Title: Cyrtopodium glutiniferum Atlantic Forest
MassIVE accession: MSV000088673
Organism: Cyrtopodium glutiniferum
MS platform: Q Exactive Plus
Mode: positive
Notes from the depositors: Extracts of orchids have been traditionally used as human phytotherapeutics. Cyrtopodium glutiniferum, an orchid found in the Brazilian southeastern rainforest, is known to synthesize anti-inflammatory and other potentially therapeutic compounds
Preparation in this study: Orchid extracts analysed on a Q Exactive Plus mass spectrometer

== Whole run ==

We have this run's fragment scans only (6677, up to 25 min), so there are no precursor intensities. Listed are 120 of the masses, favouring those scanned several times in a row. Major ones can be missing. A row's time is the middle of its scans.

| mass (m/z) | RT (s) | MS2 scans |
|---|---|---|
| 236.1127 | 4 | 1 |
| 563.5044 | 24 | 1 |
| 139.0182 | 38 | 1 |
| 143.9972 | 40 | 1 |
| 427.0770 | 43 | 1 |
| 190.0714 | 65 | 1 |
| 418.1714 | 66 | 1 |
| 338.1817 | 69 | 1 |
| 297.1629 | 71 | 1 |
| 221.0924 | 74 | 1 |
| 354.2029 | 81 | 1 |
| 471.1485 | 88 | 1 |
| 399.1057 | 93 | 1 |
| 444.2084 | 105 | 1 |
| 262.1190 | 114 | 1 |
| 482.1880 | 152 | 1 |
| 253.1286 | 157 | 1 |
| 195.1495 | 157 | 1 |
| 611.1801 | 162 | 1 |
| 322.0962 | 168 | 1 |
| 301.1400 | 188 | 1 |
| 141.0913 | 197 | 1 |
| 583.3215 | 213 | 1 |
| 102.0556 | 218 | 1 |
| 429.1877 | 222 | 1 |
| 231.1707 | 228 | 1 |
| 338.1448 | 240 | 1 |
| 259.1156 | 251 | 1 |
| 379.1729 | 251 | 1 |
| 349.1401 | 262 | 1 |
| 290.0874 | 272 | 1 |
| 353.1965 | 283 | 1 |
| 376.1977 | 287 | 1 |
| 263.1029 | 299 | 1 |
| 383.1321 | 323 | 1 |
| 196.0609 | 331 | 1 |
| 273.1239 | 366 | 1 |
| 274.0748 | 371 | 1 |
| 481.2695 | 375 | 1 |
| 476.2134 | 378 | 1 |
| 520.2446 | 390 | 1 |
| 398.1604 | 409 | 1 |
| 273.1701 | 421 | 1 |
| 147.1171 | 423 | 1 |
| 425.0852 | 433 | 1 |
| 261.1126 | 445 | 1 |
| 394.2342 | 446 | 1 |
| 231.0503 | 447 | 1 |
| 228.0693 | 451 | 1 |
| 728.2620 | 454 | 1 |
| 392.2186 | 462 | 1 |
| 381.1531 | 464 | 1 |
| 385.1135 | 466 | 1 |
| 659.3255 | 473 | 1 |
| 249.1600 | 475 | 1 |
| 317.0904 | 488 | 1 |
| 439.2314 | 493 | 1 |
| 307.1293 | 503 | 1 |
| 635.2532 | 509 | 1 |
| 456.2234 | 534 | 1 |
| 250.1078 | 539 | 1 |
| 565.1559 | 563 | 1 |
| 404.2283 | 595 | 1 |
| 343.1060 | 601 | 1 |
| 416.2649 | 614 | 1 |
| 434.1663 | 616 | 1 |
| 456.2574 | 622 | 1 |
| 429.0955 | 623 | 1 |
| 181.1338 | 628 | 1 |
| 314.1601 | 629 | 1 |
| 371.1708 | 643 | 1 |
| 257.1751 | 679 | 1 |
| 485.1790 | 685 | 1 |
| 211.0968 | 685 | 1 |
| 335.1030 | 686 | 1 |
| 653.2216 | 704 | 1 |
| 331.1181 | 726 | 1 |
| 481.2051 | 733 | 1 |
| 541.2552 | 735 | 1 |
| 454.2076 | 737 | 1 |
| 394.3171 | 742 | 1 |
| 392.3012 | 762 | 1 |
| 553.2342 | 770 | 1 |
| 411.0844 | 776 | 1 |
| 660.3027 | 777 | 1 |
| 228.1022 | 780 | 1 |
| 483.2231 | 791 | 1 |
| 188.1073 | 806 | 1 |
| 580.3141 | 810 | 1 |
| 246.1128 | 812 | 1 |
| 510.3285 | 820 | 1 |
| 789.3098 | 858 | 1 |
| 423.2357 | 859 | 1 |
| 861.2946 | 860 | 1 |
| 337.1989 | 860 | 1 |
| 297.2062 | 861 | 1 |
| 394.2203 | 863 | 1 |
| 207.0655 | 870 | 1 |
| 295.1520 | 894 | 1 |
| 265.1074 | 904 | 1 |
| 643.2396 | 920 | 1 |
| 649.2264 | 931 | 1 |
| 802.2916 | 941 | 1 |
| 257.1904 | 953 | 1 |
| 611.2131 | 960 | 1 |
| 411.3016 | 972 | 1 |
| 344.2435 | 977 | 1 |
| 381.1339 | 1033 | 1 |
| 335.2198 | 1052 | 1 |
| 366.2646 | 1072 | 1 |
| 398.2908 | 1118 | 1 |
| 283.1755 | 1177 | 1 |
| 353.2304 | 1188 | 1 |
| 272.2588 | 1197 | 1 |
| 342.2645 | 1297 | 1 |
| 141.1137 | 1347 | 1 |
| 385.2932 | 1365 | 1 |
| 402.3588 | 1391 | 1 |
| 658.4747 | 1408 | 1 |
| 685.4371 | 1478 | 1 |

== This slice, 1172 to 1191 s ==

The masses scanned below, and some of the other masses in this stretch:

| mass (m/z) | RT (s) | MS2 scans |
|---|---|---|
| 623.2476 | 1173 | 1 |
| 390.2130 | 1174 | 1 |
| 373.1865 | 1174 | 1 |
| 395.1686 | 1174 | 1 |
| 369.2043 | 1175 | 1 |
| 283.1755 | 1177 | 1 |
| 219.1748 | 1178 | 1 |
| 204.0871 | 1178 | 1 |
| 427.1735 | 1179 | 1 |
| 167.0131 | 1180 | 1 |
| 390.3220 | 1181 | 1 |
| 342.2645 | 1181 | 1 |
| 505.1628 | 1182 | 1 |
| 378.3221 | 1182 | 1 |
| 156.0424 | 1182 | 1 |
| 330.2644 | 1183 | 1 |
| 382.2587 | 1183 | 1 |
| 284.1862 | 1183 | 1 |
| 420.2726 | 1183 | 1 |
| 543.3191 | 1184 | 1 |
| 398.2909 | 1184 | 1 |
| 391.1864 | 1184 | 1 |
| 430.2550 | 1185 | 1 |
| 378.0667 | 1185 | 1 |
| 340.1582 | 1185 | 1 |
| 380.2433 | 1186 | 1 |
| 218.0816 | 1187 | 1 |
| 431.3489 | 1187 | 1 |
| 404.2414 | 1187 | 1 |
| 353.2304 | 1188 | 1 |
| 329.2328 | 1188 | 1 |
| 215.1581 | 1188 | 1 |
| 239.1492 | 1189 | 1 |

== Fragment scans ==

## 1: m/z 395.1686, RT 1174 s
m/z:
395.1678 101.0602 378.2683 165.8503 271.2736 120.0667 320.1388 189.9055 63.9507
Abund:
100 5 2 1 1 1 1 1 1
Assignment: Composition C18H28NaO8+; not identified further. This scan alone may not settle the call.

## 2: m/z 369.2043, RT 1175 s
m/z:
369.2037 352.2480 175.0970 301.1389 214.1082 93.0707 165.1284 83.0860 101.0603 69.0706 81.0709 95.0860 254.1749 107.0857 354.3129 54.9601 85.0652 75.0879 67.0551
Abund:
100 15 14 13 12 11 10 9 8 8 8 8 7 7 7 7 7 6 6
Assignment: Ion formula probably C21H30NaO4+. This ion alone may not settle the call. Confidence 0.83.
Assigned peaks:
369.2037 C21H30NaO4+ (precursor)
175.0970 C8H15O4+
165.1284 C11H17O+
107.0857 C8H11+
101.0603 C5H9O2+
95.0860 C7H11+
93.0707 C7H9+
85.0652 C5H9O+
83.0860 C6H11+
81.0709 C6H9+
69.0706 C5H9+
67.0551 C5H7+

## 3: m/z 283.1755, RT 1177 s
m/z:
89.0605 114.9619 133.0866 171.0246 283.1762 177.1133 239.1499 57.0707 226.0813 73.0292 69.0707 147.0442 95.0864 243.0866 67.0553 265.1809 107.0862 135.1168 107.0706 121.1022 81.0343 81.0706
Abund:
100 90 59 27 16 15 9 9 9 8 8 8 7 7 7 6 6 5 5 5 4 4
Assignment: Tentatively Hexaethylene glycol, OCCOCCOCCOCCOCCOCCO (C12H26O7, [M+H]+). Confidence 0.62.
Possible structures for C12H26O7 [M+H]+ (probability):
Hexaethylene glycol, OCCOCCOCCOCCOCCOCCO (62%)
OCCOCCOCCOCCOCCC(O)CO (3%)
not listed (35%)
Assigned peaks:
283.1762 C12H27O7+ (precursor)
239.1499 C10H23O6+ loss of C2H4O
177.1133 C8H17O4+
135.1168 C10H15+
133.0866 C6H13O3+
121.1022 C9H13+
107.0862 C8H11+
107.0706 C4H11O3+
95.0864 C7H11+
89.0605 C4H9O2+
81.0706 C6H9+
81.0343 C5H5O+
73.0292 C3H5O2+
69.0707 C5H9+
67.0553 C5H7+
57.0707 C4H9+

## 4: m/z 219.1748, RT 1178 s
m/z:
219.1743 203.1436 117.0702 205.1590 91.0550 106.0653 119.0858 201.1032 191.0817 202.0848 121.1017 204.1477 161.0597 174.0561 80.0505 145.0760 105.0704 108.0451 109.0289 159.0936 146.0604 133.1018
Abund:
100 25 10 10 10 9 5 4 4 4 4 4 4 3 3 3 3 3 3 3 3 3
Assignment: Ion formula probably C15H23O+. The call may need more than this one scan. Confidence 0.84.
Assigned peaks:
219.1743 C15H23O+ (precursor)
205.1590 C14H21O+ loss of CH2
203.1436 C14H19O+ loss of CH4
133.1018 C10H13+ loss of C5H10O
121.1017 C9H13+ loss of C6H10O
119.0858 C9H11+
117.0702 C9H9+
105.0704 C8H9+
91.0550 C7H7+

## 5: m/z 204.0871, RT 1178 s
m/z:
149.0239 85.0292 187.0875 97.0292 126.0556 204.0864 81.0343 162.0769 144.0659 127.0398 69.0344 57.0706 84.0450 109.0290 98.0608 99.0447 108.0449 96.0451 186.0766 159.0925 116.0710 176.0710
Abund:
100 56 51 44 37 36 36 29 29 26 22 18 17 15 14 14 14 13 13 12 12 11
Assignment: Composition C8H14NO5+; not identified further. Confidence 0.99.
Assigned peaks:
204.0864 C8H14NO5+ (precursor)
186.0766 C8H12NO4+ loss of H2O
162.0769 C6H12NO4+ loss of C2H2O
144.0659 C6H10NO3+ loss of C2H4O2
127.0398 C6H7O3+ loss of C2H7NO2
126.0556 C6H8NO2+ loss of C2H6O3
116.0710 C5H10NO2+ loss of C3H4O3
109.0290 C6H5O2+
108.0449 C6H6NO+
99.0447 C5H7O2+
98.0608 C5H8NO+
97.0292 C5H5O2+
96.0451 C5H6NO+
85.0292 C4H5O2+
84.0450 C4H6NO+
81.0343 C5H5O+
69.0344 C4H5O+
57.0706 C4H9+

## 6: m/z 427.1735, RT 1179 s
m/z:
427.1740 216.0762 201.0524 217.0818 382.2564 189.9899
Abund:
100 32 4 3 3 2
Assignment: C22H28NaO7+; most likely C22H28O7 as [M+Na]+. No structure assigned. Confidence 0.85.
Possible structures for C22H28O7 [M+Na]+ (probability):
C=CCc1cc(OC)c(OC(C)C(O)c2cc(OC)c(O)c(OC)c2)c(OC)c1 (17%)
C=CCc1cc(OC)c(OC(C)C(O)c2cc(O)c(OC)c(OC)c2)c(OC)c1 (12%)
not listed (71%)
Assigned peaks:
427.1740 C22H28NaO7+ (precursor)
216.0762 C11H13NaO3+•
201.0524 C10H10NaO3+

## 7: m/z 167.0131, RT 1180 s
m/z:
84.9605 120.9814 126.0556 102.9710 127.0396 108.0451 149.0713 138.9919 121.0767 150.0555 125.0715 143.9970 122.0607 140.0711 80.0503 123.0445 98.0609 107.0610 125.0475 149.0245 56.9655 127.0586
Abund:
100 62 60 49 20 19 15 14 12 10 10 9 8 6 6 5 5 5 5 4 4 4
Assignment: Likely calcium adduct ion: CaC5H7N2O2+. Confidence 0.65.

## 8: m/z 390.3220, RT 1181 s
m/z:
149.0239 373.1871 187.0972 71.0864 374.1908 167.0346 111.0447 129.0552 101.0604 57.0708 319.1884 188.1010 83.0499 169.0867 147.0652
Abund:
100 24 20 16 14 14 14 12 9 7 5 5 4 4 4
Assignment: Ion formula probably C21H44NO5+.

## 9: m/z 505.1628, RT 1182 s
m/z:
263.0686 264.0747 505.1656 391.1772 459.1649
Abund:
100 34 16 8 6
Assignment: Ion formula probably C30H26NaO6+. Confidence 0.68.
Assigned peaks:
505.1656 C30H26NaO6+ (precursor)
263.0686 C15H12NaO3+

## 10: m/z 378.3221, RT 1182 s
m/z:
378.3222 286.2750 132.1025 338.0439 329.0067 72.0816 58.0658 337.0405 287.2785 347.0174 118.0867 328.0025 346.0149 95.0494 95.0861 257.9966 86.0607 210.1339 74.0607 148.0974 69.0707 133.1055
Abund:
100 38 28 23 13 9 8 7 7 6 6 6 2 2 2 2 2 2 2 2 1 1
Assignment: Ion formula probably C20H44NO5+. Confidence 0.68.
Assigned peaks:
378.3222 C20H44NO5+ (precursor)
286.2750 C17H36NO2+ loss of C3H8O3
210.1339 C8H20NO5+
148.0974 C6H14NO3+
132.1025 C6H14NO2+
118.0867 C5H12NO2+
95.0861 C7H11+
95.0494 C6H7O+
86.0607 C4H8NO+
74.0607 C3H8NO+
72.0816 C4H10N+
58.0658 C3H8N+

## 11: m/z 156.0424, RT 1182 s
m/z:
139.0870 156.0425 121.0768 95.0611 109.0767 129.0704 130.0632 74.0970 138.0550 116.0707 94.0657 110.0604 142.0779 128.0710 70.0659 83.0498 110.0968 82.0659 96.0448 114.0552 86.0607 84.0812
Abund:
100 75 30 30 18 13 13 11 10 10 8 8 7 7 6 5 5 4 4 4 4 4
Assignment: Ion formula probably C3H11NO4P+. The call may need more than this one scan. Much of the strong signal is not assigned to this ion.

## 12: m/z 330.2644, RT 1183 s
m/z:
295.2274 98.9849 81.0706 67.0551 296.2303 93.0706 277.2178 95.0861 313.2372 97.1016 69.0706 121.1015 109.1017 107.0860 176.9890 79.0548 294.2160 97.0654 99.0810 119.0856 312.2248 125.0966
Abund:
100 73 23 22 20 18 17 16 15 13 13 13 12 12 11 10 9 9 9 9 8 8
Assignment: C18H36NO4+; most likely C18H32O4 as [M+NH4]+. No structure assigned.

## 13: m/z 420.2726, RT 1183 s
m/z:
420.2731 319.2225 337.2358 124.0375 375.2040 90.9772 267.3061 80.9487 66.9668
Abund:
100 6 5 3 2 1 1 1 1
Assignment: C22H39NNaO5+; most likely C22H39NO5 as [M+Na]+. No structure assigned.

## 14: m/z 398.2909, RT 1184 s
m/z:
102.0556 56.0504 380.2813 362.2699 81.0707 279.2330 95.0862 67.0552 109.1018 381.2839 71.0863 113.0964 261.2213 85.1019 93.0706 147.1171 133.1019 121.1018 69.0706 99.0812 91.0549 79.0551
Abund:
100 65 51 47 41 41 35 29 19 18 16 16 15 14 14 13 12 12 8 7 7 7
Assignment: Elutes with scan 13, and together they fit one molecule, C22H39NO5, as [M+Na]+ there and [M+H]+ here. That would make the ion C22H40NO5+.
Assigned peaks:
380.2813 C22H38NO4+ loss of H2O
362.2699 C22H36NO3+ loss of 2 H2O
279.2330 C18H31O2+
147.1171 C11H15+
133.1019 C10H13+
121.1018 C9H13+
113.0964 C7H13O+
109.1018 C8H13+
102.0556 C4H8NO2+
99.0812 C6H11O+
95.0862 C7H11+
93.0706 C7H9+
91.0549 C7H7+
85.1019 C6H13+
81.0707 C6H9+
79.0551 C6H7+
71.0863 C5H11+
69.0706 C5H9+
67.0552 C5H7+
56.0504 C3H6N+

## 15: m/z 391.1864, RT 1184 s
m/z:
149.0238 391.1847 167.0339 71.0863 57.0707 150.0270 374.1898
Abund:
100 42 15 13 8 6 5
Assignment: By mass alone: 149.0238 C8H5O3+, 71.0863 C5H11+, 57.0707 C4H9+. No confident formula. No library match.

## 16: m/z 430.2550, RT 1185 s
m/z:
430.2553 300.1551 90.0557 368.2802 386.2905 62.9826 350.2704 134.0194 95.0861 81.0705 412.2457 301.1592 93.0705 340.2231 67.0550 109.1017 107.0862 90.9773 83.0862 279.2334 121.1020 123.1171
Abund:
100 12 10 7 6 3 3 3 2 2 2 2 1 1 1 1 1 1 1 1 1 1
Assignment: Neutral losses: H2O to 412.2457. By mass alone: 109.1017 C8H13+, 107.0862 C8H11+, 95.0861 C7H11+, 93.0705 C7H9+, 90.0557 C3H8NO2+, 83.0862 C6H11+, 81.0705 C6H9+, 67.0550 C5H7+. No confident formula. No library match.

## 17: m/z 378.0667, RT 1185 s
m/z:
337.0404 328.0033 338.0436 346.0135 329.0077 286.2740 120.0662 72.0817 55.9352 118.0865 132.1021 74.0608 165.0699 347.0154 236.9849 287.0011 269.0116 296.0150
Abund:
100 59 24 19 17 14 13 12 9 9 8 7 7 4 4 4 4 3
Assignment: By mass alone: 120.0662 C4H10NO3+, 118.0865 C5H12NO2+, 74.0608 C3H8NO+, 72.0817 C4H10N+. No confident formula. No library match.

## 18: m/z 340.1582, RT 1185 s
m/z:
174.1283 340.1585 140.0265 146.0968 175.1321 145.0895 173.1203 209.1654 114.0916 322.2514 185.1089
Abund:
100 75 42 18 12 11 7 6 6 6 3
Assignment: C20H23ClN3+; most likely C20H23ClN3 as [M]+. No structure assigned. Confidence 0.74.
Possible structures for C20H23ClN3 [M]+ (probability):
CC[N+]1=C(C=NN(C)c2ccc(Cl)cc2)C(C)(C)c2ccccc21 (32%)
not listed (68%)
Assigned peaks:
340.1585 C20H23ClN3+ (precursor)
174.1283 C12H16N+
146.0968 C10H12N+
145.0895 C10H11N+•
140.0265 C7H7ClN+

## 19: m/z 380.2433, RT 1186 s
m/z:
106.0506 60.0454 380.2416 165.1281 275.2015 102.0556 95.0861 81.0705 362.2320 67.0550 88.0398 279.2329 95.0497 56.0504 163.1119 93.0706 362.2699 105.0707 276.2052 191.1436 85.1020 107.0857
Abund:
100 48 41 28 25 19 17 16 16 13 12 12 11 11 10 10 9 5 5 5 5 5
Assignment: C21H34NO5+; most likely C21H33NO5 as [M+H]+. No structure assigned. Confidence 0.78.
Assigned peaks:
380.2416 C21H34NO5+ (precursor)
279.2329 C18H31O2+
275.2015 C18H27O2+
191.1436 C13H19O+
165.1281 C11H17O+
163.1119 C11H15O+
107.0857 C8H11+
106.0506 C3H8NO3+
105.0707 C8H9+
102.0556 C4H8NO2+
95.0861 C7H11+
95.0497 C6H7O+
93.0706 C7H9+
88.0398 C3H6NO2+
85.1020 C6H13+
81.0705 C6H9+
67.0550 C5H7+
60.0454 C2H6NO+
56.0504 C3H6N+

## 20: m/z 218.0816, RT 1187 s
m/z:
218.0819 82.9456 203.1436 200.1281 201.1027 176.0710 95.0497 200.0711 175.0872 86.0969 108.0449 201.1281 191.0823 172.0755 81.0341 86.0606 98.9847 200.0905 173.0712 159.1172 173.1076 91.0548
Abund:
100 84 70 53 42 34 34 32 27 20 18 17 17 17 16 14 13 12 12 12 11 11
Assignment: Composition C12H12NO3+; not identified further. This ion alone may not settle the call. Much of the strong signal is not assigned to this ion.

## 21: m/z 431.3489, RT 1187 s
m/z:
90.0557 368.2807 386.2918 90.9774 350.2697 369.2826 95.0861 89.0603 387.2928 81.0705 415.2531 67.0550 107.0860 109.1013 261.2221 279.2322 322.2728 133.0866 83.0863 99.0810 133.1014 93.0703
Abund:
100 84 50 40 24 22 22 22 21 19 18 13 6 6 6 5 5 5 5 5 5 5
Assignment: Neutral losses: C2H7N to 386.2918. By mass alone: 109.1013 C8H13+, 107.0860 C8H11+, 95.0861 C7H11+, 90.0557 C3H8NO2+, 89.0603 C4H9O2+, 81.0705 C6H9+, 67.0550 C5H7+. Tentative formulas, best first: C23H47N2O5+, score 0.48. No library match.

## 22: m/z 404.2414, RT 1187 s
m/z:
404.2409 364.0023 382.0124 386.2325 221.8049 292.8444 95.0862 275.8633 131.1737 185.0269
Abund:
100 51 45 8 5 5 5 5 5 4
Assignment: Composition C21H35NNaO5+; not identified further. This scan alone may not settle the call.

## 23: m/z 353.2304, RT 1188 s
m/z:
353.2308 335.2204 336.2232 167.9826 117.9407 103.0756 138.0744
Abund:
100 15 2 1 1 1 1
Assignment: Ion formula probably C18H34NaO5+. Confidence 0.79.
Assigned peaks:
353.2308 C18H34NaO5+ (precursor)
335.2204 C18H32NaO4+ loss of H2O

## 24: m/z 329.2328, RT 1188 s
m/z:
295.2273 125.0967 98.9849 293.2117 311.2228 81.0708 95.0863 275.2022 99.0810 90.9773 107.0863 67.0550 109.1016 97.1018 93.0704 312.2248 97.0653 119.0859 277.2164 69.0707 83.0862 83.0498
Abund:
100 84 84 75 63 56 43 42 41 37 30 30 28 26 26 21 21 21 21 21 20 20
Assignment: Composition C18H33O5+; not identified further. Confidence 0.98.
Assigned peaks:
311.2228 C18H31O4+ loss of H2O
275.2022 C18H27O2+ loss of 3 H2O
125.0967 C8H13O+
119.0859 C9H11+
109.1016 C8H13+
107.0863 C8H11+
99.0810 C6H11O+
97.1018 C7H13+
97.0653 C6H9O+
95.0863 C7H11+
93.0704 C7H9+
83.0862 C6H11+
83.0498 C5H7O+
81.0708 C6H9+
69.0707 C5H9+
67.0550 C5H7+

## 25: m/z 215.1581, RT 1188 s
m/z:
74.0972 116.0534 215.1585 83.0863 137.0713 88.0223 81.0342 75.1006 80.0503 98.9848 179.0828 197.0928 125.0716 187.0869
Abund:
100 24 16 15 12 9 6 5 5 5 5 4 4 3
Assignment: [M+H]+ of C11H22N2S, probably 3-cyclohexyl-1,1-diethylthiourea, CCN(CC)C(=S)NC1CCCCC1. Confidence 0.71.
Possible structures for C11H22N2S [M+H]+ (probability):
3-cyclohexyl-1,1-diethylthiourea, CCN(CC)C(=S)NC1CCCCC1 (71%)
not listed (29%)
Assigned peaks:
215.1585 C11H23N2S+ (precursor)
116.0534 C5H10NS+ (*C(=S)N(CC)CC)
88.0223 C3H6NS+
83.0863 C6H11+ (*C1CCCCC1)
80.0503 C5H6N+
74.0972 C4H12N+ (*N(CC)CC)

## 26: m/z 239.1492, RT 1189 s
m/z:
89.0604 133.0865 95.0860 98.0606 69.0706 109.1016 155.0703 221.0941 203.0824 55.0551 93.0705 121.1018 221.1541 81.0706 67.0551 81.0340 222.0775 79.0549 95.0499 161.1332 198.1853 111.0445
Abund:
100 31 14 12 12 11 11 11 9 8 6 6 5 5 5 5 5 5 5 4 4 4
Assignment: [M+H]+ of C10H22O6, probably pentaethylene glycol, OCCOCCOCCOCCOCCO. Confidence 0.75.
Possible structures for C10H22O6 [M+H]+ (probability):
pentaethylene glycol, OCCOCCOCCOCCOCCO (75%)
not listed (25%)
Assigned peaks:
155.0703 C8H11O3+
133.0865 C6H13O3+ (*CCOCCOCCO)
121.1018 C9H13+
111.0445 C6H7O2+
109.1016 C8H13+
95.0860 C7H11+
95.0499 C6H7O+
93.0705 C7H9+
89.0604 C4H9O2+ (*CCOCCO)
81.0706 C6H9+
81.0340 C5H5O+
79.0549 C6H7+
69.0706 C5H9+
67.0551 C5H7+
55.0551 C4H7+

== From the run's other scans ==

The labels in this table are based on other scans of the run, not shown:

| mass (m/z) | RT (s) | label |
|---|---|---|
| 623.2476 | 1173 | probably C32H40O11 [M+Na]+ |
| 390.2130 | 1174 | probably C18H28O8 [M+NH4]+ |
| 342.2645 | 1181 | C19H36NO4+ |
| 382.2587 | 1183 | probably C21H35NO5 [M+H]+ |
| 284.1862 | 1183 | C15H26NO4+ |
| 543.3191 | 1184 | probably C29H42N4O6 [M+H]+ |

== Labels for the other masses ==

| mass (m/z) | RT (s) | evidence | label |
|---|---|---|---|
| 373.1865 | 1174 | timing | probably [M+H]+ of the molecule that gives 390.2130 (C18H28O8) |
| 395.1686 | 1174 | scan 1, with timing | probably [M+Na]+ of the molecule that gives 390.2130 (C18H28O8) |
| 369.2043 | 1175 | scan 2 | tentatively C21H30NaO4+ |
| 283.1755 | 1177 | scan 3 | tentatively Hexaethylene glycol, C12H26O7 [M+H]+, usually a lab contaminant |
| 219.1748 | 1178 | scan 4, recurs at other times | tentatively C15H23O+ (perhaps background, or a peak's tail) |
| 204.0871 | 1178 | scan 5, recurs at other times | C8H14NO5+ (perhaps background, or a peak's tail) |
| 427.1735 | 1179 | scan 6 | probably C22H28O7 [M+Na]+ |
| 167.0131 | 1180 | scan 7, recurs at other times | probably a calcium adduct ion (perhaps background, or a peak's tail) |
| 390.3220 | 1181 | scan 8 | tentatively C21H44NO5+ |
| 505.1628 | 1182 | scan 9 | tentatively C30H26NaO6+ |
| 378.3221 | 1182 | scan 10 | tentatively C20H44NO5+ |
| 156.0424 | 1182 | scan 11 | tentatively C3H11NO4P+ (the spectrum may be mixed) |
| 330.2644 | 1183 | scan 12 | probably C18H32O4 [M+NH4]+ |
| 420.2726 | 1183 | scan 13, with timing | probably [M+Na]+ of the molecule that gives 398.2909 (C22H39NO5) |
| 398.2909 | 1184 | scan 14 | probably C22H39NO5 [M+H]+ |
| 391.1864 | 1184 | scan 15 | unknown |
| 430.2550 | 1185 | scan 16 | unknown |
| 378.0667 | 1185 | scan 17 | unknown |
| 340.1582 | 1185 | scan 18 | probably C20H23ClN3 [M]+ |
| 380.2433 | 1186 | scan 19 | probably C21H33NO5 [M+H]+ |
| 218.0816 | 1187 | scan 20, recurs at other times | probably C12H12NO3+ (the spectrum may be mixed) (perhaps background, or a peak's tail) |
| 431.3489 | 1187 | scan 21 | unknown |
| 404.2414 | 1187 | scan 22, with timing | probably [M+Na]+ of the molecule that gives 382.2587 (C21H35NO5) |
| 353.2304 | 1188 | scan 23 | tentatively C18H34NaO5+ |
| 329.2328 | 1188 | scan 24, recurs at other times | C18H33O5+ (perhaps background, or a peak's tail) |
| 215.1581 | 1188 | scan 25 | likely 3-cyclohexyl-1,1-diethylthiourea, C11H22N2S [M+H]+, usually a lab contaminant |
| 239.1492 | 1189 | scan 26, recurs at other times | likely pentaethylene glycol, C10H22O6 [M+H]+, usually a lab contaminant (perhaps background, or a peak's tail) |

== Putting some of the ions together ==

- At 1174 s, 3 masses probably come from one molecule, C18H28O8: 390.2130 [M+NH4]+, 373.1865 [M+H]+ and 395.1686 [M+Na]+.
- At 1183 s, 2 masses probably come from one molecule, C21H35NO5: 382.2587 [M+H]+ and 404.2414 [M+Na]+.
- At 1184 s, 2 masses probably come from one molecule, C22H39NO5: 398.2909 [M+H]+ and 420.2726 [M+Na]+.